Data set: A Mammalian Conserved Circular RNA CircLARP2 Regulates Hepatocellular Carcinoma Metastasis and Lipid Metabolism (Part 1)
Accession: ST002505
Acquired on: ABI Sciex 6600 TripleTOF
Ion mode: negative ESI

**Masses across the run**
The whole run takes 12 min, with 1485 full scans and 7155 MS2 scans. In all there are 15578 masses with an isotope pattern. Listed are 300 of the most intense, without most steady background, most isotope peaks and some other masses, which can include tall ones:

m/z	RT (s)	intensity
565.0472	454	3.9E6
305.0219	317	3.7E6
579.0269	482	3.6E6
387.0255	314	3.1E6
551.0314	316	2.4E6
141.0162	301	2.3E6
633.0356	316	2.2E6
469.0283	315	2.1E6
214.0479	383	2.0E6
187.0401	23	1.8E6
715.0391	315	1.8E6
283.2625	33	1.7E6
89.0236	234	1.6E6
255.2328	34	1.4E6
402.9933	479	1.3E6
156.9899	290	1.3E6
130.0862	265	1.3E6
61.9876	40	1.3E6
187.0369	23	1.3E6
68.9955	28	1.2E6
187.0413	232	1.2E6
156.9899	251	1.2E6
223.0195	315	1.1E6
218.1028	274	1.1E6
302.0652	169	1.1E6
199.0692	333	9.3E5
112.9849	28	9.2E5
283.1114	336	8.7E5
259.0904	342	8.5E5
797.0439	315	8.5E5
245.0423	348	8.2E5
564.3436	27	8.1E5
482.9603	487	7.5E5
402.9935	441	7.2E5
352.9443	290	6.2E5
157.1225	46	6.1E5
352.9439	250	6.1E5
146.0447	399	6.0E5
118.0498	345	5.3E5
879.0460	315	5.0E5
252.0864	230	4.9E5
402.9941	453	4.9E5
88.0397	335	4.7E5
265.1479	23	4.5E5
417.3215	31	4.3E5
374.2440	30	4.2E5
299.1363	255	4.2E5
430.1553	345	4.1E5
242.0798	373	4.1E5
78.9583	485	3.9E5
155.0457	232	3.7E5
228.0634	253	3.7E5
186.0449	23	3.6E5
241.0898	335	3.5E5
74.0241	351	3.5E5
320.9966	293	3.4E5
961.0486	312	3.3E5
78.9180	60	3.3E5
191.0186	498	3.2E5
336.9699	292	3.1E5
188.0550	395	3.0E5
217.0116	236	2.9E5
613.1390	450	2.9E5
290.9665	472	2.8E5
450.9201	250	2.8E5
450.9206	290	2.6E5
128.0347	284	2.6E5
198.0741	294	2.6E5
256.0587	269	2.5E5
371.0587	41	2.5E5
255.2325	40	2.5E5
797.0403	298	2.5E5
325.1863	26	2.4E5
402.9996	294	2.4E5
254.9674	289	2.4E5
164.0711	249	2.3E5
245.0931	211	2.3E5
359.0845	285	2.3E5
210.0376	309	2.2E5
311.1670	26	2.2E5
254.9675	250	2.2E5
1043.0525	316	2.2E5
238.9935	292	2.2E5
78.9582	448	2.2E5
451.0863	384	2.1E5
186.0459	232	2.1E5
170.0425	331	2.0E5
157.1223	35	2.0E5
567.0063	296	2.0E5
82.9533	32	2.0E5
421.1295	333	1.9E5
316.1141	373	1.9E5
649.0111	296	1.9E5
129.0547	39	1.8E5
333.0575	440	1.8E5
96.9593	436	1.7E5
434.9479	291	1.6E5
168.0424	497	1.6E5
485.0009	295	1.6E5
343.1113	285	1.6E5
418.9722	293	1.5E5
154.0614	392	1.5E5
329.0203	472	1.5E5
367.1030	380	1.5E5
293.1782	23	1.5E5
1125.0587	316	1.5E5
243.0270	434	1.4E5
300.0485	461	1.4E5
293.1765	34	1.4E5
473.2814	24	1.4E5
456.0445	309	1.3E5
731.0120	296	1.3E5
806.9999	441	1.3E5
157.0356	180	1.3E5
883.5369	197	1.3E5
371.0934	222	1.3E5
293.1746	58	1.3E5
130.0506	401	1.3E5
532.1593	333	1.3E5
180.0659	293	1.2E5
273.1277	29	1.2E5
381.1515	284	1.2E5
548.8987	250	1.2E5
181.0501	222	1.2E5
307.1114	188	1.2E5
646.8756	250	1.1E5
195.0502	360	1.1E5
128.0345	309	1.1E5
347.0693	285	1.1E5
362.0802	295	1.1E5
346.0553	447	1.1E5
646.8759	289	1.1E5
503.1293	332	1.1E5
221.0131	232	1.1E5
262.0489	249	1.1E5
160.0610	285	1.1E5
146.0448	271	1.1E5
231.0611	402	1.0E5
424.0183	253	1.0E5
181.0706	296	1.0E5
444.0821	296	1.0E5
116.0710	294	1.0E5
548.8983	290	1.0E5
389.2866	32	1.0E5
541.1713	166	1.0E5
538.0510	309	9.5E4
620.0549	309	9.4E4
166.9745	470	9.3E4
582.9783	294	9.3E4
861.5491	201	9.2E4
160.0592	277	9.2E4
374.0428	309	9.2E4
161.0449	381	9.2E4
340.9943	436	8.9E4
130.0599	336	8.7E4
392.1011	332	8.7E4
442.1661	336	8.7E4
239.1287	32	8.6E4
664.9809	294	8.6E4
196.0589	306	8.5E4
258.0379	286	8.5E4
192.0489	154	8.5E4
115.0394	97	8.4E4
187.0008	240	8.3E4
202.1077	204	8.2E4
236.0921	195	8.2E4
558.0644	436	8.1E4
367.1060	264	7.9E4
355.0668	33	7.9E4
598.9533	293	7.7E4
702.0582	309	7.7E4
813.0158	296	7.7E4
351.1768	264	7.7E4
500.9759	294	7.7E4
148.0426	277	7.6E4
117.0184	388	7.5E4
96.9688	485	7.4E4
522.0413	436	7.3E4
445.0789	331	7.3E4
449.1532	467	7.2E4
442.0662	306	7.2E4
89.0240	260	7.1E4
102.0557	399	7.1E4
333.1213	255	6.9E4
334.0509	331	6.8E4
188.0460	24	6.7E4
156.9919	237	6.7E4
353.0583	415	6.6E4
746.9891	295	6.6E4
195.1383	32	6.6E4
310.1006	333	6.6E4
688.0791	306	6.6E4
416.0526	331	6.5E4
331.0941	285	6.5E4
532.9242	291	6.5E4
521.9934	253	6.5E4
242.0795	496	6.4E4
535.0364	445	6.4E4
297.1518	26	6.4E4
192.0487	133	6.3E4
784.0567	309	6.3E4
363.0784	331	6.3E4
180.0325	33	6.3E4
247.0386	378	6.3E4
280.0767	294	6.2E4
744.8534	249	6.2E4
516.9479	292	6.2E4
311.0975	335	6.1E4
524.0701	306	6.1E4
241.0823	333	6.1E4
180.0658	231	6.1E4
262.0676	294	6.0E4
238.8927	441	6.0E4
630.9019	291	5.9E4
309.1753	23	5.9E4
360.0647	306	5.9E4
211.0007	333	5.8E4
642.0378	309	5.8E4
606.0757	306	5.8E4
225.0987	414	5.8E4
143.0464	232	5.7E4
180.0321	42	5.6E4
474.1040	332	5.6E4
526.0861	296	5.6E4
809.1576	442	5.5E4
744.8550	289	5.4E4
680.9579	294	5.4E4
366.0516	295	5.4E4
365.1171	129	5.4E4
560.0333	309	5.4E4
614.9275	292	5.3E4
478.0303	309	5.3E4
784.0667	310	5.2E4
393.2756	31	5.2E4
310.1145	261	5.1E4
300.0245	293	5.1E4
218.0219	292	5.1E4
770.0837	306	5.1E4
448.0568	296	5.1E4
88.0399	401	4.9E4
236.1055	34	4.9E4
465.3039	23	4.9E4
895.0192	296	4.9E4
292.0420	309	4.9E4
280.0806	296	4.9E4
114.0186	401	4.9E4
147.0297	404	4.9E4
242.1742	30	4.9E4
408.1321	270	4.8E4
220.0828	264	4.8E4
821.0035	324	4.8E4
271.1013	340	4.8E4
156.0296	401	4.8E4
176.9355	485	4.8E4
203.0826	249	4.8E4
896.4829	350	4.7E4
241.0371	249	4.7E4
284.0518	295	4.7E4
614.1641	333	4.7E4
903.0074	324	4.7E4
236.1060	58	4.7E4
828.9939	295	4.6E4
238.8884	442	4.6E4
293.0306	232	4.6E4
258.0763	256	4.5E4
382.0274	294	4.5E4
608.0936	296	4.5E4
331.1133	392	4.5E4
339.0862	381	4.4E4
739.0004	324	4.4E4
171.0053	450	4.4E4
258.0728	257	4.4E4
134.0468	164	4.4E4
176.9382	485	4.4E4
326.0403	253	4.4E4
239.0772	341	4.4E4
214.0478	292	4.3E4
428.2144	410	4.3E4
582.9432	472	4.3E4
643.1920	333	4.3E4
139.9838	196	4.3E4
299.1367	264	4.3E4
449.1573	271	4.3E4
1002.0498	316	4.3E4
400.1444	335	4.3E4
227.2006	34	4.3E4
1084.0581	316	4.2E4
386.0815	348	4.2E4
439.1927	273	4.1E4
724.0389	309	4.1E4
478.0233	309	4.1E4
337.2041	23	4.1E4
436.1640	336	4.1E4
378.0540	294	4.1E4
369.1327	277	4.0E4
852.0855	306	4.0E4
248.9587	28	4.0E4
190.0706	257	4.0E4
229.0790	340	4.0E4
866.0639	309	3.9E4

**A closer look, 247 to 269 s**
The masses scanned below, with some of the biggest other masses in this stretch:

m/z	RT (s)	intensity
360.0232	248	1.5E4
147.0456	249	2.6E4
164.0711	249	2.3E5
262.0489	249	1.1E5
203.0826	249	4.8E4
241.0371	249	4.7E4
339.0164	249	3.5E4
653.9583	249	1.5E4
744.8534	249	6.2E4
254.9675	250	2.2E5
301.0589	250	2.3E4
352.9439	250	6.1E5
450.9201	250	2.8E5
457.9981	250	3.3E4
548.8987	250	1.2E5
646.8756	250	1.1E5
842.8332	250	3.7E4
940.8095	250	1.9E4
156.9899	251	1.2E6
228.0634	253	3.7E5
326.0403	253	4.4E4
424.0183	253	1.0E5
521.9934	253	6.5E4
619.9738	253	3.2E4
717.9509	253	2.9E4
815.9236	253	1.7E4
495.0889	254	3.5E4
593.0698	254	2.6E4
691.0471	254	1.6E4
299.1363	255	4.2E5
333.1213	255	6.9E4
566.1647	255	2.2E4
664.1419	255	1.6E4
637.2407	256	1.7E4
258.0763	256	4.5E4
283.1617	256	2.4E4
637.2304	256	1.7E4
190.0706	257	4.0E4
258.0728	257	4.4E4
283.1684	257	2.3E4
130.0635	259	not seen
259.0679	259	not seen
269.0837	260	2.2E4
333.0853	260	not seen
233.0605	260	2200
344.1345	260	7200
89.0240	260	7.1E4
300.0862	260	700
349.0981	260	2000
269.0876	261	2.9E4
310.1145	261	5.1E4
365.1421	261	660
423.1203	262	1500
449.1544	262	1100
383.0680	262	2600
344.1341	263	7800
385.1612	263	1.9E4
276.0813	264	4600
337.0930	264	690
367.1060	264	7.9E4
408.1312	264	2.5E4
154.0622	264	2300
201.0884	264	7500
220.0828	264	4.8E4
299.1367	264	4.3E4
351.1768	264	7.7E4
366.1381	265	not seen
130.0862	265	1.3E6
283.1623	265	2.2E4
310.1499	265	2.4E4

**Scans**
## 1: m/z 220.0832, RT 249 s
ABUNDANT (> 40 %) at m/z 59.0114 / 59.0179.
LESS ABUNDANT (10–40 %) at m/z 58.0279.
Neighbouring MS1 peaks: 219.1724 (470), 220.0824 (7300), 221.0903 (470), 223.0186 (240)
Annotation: Likely formula C8H15NO6 ([M-H]-, ion C8H14NO6-). Some main peaks are unassigned, so the spectrum may be mixed.

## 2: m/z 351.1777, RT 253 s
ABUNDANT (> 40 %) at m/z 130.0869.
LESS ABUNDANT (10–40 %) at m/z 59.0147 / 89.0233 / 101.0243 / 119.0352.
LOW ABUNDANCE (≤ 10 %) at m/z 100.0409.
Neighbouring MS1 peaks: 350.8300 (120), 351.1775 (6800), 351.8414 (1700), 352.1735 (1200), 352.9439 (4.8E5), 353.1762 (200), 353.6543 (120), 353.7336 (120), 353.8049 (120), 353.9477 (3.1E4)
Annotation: Tentative composition C14H27N2O8-. Estimated probability 0.52.
Peak assignments: 59.0147 C2H3O2-; 89.0233 C3H5O3-; 100.0409 C4H6NO2-; 101.0243 C4H5O3-; 119.0352 C4H7O4-; 130.0869 C6H12NO2-

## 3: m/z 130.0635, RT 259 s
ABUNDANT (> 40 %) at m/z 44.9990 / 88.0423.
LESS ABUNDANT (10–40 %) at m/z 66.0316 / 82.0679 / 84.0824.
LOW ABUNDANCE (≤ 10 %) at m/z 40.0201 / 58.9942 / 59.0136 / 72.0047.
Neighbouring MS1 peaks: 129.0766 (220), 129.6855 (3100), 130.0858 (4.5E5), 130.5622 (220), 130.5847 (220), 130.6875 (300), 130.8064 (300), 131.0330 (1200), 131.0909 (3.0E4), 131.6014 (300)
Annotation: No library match. Formula: undetermined. Low-mass fragments fit 59.0136 C2H3O2-, 40.0201 C2H2N-.

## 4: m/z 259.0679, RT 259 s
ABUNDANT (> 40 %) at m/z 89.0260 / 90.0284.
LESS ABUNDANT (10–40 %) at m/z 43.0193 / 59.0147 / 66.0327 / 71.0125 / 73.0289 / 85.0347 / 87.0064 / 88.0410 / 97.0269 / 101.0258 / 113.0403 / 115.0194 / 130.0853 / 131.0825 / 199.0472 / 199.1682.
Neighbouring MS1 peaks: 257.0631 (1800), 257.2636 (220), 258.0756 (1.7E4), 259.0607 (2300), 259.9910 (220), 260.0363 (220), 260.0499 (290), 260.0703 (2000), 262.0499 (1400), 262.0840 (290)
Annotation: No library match. Formula: undetermined. Precursor loses C2H4O2 to 199.0472. Low-mass fragments fit 88.0410 C3H6NO2-, 73.0289 C3H5O2-, 59.0147 C2H3O2-, 43.0193 C2H3O-.

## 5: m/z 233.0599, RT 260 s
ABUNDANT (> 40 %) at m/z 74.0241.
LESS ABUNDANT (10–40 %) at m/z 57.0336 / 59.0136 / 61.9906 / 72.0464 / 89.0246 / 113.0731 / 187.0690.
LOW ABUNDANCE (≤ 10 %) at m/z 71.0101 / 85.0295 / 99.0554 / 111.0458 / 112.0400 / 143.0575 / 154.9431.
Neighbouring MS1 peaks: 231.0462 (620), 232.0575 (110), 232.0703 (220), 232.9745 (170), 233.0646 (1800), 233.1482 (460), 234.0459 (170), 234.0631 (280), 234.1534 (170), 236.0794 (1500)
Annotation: The ion is C8H13N2O4S-. Estimated probability 0.94.
Peak assignments: 57.0336 C3H5O-; 59.0136 C2H3O2-; 72.0464 C3H6NO-; 74.0241 C2H4NO2-; 85.0295 C4H5O2-; 89.0246 C3H5O3-; 99.0554 C4H7N2O-; 111.0458 C6H7O2-; 112.0400 C5H6NO2-

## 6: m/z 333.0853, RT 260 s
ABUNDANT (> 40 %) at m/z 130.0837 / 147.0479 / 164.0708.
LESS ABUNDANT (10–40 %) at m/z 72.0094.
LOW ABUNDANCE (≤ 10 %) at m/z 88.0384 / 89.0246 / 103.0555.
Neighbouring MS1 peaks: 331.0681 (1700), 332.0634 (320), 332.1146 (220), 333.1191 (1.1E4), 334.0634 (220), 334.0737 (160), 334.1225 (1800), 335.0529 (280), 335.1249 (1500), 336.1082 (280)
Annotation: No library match. Formula: undetermined. Low-mass fragments fit 103.0555 C8H7-, 89.0246 C3H5O3-, 72.0094 C2H2NO2-.

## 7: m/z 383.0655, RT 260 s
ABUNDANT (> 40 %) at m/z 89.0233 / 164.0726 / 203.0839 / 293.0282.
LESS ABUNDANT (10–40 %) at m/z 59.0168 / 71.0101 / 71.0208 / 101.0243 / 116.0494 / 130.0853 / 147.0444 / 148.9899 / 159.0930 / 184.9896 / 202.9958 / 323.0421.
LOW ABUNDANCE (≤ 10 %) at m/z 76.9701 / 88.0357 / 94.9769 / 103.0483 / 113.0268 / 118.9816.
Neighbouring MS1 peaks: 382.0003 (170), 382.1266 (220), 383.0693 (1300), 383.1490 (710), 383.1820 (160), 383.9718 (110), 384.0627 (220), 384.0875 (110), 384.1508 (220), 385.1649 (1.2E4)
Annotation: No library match. Formula: undetermined. Low-mass fragments fit 101.0243 C4H5O3-, 89.0233 C3H5O3-. Often a marker: 89.0233 (lactate); isomers are possible.

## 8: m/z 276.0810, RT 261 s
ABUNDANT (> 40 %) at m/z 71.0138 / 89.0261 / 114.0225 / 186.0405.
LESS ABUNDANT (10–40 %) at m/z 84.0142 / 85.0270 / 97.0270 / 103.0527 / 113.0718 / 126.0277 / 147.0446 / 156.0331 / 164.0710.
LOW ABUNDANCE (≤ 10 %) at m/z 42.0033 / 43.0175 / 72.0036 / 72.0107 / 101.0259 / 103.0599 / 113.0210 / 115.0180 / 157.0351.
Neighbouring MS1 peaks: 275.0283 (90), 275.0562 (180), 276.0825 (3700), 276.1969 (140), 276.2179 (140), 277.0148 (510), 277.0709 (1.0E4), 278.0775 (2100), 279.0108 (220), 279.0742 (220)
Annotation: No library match. Formula: undetermined. Low-mass fragments fit 71.0138 C3H3O2-.

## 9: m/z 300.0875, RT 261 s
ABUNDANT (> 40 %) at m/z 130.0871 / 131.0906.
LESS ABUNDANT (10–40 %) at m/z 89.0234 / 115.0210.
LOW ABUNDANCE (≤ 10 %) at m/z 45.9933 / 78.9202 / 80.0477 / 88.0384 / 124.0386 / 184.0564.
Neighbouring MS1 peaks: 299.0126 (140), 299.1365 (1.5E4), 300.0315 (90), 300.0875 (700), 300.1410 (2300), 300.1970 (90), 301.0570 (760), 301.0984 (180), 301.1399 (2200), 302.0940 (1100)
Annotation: Tentative composition C10H19ClNO7-. Another ion of the same compound would help confirm this. Some main peaks are unassigned, so the spectrum may be mixed. The spectrum may be mixed.

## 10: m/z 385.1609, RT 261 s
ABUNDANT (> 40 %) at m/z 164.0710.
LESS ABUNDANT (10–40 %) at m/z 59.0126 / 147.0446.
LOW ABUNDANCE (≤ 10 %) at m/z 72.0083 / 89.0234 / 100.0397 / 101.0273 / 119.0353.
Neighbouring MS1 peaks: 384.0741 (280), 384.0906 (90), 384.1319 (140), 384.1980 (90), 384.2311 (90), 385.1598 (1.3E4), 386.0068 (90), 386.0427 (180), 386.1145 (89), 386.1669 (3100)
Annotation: Tentative composition C17H25N2O8-. Estimated probability 0.59.
Peak assignments: 72.0083 C2H2NO2-; 89.0234 C3H5O3-; 100.0397 C4H6NO2-; 119.0353 C4H7O4-; 147.0446 C9H7O2-; 164.0710 C9H10NO2-

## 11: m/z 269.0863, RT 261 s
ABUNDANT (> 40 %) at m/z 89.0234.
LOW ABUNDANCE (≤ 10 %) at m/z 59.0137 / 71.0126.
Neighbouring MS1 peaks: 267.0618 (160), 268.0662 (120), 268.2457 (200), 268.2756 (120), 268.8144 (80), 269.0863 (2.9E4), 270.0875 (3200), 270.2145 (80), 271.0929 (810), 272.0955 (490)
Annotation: The ion is C9H17O9-. Estimated probability 0.99.
Peak assignments: 59.0137 C2H3O2-; 71.0126 C3H3O2-; 89.0234 C3H5O3-

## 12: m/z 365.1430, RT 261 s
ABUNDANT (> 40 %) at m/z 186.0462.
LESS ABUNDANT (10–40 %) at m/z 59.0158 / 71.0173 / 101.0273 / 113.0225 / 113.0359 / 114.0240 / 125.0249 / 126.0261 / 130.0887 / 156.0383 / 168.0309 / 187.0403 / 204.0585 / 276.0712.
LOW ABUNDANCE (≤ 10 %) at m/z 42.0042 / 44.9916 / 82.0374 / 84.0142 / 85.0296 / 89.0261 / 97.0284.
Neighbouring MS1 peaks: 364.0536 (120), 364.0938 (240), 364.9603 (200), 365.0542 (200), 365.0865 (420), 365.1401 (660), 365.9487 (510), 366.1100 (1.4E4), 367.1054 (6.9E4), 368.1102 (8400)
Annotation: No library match. Formula: undetermined. Low-mass fragments fit 125.0249 C6H5O3-, 85.0296 C4H5O2-. The spectrum may be mixed.

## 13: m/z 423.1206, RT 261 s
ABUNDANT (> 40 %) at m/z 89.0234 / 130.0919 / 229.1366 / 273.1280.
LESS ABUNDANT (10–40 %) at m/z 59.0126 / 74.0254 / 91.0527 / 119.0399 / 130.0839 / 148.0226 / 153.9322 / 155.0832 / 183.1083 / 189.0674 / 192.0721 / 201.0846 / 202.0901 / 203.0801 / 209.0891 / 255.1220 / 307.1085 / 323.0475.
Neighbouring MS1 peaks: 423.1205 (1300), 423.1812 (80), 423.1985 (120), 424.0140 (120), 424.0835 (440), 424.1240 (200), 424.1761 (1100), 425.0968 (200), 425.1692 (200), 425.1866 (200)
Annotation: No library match. Formula: undetermined. Low-mass fragments fit 89.0234 C3H5O3-, 74.0254 C2H4NO2-. Often a marker: 89.0234 (lactate); isomers are possible.

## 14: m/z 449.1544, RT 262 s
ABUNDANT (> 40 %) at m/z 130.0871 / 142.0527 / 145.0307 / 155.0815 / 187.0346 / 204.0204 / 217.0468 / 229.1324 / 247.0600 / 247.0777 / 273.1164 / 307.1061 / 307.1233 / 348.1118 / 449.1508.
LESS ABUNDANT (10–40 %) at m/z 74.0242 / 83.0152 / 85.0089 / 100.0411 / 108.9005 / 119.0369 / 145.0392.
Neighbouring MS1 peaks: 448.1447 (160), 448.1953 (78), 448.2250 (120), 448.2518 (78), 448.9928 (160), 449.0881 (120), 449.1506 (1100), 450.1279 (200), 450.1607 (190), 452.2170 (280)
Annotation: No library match. Formula: undetermined. Low-mass fragments fit 100.0411 C4H6NO2-, 74.0242 C2H4NO2-. Often a marker: 74.0242 (glycinate); isomers are possible.

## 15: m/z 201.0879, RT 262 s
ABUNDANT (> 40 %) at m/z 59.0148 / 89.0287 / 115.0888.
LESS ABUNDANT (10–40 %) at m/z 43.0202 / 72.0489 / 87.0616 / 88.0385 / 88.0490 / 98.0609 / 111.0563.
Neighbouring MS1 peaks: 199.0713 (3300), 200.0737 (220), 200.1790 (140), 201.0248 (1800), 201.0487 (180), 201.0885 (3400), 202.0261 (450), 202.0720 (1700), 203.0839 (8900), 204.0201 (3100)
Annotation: The ion is C8H13N2O4-. Another ion of the same compound would help confirm this. Some main peaks are unassigned, so the spectrum may be mixed.

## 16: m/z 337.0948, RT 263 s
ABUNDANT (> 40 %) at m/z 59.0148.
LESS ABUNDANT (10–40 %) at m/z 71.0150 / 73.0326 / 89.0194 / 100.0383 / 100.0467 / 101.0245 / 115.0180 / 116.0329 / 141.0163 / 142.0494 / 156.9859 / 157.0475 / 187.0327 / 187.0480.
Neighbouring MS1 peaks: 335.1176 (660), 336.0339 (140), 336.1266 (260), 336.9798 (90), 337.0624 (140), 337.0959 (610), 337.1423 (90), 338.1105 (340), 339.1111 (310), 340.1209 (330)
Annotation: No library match. Formula: undetermined. Low-mass fragments fit 101.0245 C4H5O3-, 59.0148 C2H3O2-.

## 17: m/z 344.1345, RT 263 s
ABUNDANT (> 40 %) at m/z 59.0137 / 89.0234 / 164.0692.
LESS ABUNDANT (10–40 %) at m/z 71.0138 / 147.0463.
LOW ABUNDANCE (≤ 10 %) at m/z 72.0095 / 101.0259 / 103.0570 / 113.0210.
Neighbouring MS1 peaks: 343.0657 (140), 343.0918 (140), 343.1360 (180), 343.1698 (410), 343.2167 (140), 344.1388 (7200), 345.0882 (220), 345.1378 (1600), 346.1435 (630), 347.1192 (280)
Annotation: The ion is C15H22NO8-. Estimated probability 0.97.
Peak assignments: 59.0137 C2H3O2-; 71.0138 C3H3O2-; 72.0095 C2H2NO2-; 89.0234 C3H5O3-
Structure candidates for C15H23NO8 [M-H]-, most likely first: NC(Cc1ccccc1)C(=O)OC(O)C(O)C(O)C(O)C(O)CO: 0.34; O=C(O)C(Cc1ccccc1)NC(O)C(O)C(O)C(O)C(O)CO: 0.08; not listed: 0.58

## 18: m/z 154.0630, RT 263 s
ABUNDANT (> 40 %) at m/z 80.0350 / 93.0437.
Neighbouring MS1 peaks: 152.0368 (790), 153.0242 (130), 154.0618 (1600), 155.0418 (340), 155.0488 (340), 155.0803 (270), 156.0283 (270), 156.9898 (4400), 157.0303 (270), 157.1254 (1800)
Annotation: Tentative composition C6H8N3O2-. This scan alone may not settle the call. Some main peaks are unassigned, so the spectrum may be mixed.

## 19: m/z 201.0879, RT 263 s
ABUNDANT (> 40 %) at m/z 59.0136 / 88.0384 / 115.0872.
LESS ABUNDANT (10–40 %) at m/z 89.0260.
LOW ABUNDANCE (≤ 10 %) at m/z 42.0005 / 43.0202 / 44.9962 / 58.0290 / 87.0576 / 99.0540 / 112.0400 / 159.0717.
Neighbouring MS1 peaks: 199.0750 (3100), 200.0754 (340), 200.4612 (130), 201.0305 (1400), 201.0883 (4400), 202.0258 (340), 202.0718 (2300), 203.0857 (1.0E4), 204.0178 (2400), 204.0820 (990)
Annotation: Likely formula C8H14N2O4 ([M-H]-, ion C8H13N2O4-). Estimated probability 0.96.
Peak assignments: 58.0290 C2H4NO-; 59.0136 C2H3O2-; 112.0400 C5H6NO2-; 115.0872 C5H11N2O-
Structure candidates for C8H14N2O4 [M-H]-, most likely first: 2-[[(2S)-2-acetamidopropanoyl]amino]propanoic acid, CC(=O)NC(C)C(=O)NC(C)C(=O)O: 0.41; 2-[acetyl-[(2S)-2-aminopropanoyl]amino]propanoic acid, CC(=O)N(C(=O)C(C)N)C(C)C(=O)O: 0.21; not listed: 0.38

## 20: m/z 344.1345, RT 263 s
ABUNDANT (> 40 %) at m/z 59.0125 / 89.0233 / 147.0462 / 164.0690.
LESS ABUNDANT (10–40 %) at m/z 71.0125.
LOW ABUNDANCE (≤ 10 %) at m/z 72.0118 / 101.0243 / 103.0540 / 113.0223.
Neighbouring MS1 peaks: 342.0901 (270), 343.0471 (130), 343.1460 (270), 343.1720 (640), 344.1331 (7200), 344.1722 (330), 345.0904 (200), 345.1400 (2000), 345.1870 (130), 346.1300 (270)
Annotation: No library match. Formula: undetermined. Low-mass fragments fit 101.0243 C4H5O3-, 89.0233 C3H5O3-. Often a marker: 89.0233 (lactate); isomers are possible.

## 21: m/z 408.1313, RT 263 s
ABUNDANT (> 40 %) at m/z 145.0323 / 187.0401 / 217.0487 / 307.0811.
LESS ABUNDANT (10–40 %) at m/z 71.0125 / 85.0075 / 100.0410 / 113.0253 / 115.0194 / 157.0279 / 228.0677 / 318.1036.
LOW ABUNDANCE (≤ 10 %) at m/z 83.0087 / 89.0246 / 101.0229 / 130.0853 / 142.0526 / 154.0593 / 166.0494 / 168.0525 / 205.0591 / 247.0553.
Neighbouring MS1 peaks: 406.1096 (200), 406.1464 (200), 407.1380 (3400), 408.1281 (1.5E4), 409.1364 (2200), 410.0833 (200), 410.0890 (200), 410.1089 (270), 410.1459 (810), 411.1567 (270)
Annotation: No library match. Formula: undetermined. Precursor loses C6H12O6 to 228.0677. Low-mass fragments fit 100.0410 C4H6NO2-, 89.0246 C3H5O3-.

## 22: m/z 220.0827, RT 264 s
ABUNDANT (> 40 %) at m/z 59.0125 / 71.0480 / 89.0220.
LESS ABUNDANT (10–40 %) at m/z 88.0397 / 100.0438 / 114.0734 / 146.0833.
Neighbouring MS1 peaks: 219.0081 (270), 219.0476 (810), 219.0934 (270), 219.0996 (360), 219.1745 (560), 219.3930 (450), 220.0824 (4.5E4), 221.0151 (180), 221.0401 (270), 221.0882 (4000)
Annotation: The ion is C8H14NO6-. This scan alone may not settle the call. Some main peaks are unassigned, so the spectrum may be mixed.

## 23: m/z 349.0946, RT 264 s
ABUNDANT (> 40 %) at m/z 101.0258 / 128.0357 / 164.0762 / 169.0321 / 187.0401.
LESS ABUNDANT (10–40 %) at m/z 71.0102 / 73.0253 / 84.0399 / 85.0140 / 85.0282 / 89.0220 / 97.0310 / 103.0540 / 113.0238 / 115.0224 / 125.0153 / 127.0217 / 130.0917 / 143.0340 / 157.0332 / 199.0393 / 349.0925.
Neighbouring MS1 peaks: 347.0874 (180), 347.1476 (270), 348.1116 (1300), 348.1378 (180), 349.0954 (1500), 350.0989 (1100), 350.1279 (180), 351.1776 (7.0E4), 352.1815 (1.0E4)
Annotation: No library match. Formula: undetermined. Precursor loses C6H12O6 to 169.0321. Low-mass fragments fit 128.0357 C5H6NO3-, 113.0238 C5H5O3-. Often a marker: 113.0238 (hexuronic acid or hexose fragment); isomers are possible.

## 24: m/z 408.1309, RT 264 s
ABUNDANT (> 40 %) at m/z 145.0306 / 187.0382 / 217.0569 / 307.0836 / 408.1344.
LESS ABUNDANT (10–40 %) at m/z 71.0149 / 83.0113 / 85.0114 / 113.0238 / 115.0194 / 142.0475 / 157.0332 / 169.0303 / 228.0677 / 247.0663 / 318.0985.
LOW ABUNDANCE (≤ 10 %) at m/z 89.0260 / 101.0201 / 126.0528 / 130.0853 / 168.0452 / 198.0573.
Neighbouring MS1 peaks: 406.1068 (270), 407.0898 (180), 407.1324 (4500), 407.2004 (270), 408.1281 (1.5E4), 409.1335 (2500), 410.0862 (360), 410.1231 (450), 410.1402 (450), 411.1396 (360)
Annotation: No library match. Formula: undetermined. Precursor loses C6H12O6 to 228.0677. Low-mass fragments fit 113.0238 C5H5O3-.

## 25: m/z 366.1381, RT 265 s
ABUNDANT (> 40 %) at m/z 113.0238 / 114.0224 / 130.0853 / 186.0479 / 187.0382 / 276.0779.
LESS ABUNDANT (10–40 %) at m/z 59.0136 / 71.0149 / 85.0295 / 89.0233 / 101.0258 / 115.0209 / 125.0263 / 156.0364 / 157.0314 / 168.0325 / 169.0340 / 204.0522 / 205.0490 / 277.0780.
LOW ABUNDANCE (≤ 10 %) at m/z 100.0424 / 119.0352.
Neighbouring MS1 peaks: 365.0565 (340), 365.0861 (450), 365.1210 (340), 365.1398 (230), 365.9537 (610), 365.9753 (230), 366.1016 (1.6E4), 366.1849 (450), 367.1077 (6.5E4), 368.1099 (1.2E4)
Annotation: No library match. Formula: undetermined. Low-mass fragments fit 113.0238 C5H5O3-, 89.0233 C3H5O3-, 85.0295 C4H5O2-, 59.0136 C2H3O2-. Often a marker: 113.0238 (hexuronic acid or hexose fragment), 89.0233 (lactate); isomers are possible.

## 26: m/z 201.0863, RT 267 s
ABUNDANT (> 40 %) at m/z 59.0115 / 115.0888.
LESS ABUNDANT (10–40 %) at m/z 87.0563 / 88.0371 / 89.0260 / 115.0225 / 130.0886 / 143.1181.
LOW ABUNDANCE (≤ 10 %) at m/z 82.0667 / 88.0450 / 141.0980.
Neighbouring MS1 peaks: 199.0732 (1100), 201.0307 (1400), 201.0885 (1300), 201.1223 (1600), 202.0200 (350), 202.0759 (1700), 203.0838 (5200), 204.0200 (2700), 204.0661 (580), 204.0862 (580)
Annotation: The ion is C8H13N2O4-. This scan alone may not settle the call. Some main peaks are unassigned, so the spectrum may be mixed. The spectrum may be mixed.

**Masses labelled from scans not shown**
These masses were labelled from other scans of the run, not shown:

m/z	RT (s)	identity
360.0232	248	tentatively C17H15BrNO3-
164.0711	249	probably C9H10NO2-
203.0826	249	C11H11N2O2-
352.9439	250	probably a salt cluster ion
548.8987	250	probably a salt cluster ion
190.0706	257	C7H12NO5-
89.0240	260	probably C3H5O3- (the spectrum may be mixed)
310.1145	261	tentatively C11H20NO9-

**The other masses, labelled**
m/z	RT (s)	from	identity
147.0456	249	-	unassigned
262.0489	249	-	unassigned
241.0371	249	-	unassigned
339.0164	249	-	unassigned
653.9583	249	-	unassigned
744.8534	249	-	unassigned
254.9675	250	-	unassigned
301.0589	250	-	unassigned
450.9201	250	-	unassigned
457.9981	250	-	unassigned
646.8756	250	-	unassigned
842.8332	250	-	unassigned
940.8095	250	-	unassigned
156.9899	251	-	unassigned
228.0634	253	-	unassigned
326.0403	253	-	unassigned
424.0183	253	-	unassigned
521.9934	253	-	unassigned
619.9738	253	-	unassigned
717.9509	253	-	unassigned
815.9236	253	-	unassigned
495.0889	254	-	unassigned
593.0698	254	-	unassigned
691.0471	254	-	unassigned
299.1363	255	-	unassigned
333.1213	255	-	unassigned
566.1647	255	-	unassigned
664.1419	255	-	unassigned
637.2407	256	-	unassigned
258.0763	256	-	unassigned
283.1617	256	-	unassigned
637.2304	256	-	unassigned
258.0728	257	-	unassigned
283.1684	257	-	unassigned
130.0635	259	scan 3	unassigned
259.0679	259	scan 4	unassigned
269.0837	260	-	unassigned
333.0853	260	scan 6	unassigned
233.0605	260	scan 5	C8H13N2O4S-
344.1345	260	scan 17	C15H22NO8-
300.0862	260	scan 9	tentatively C10H19ClNO7- (the spectrum may be mixed)
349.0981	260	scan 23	unassigned
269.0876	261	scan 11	C9H17O9-
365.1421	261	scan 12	unassigned
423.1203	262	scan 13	unassigned
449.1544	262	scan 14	unassigned
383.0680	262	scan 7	unassigned
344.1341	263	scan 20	unassigned
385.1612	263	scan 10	tentatively C17H25N2O8-
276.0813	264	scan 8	unassigned
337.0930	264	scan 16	unassigned
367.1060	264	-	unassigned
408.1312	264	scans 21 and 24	unassigned
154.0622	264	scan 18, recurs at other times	tentatively C6H8N3O2- (the spectrum may be mixed) (perhaps background, or a peak's tail)
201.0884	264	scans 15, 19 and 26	probably C8H14N2O4 [M-H]-
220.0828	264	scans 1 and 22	probably C8H15NO6 [M-H]- (the spectrum may be mixed)
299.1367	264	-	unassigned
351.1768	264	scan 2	tentatively C14H27N2O8-
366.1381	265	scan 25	unassigned
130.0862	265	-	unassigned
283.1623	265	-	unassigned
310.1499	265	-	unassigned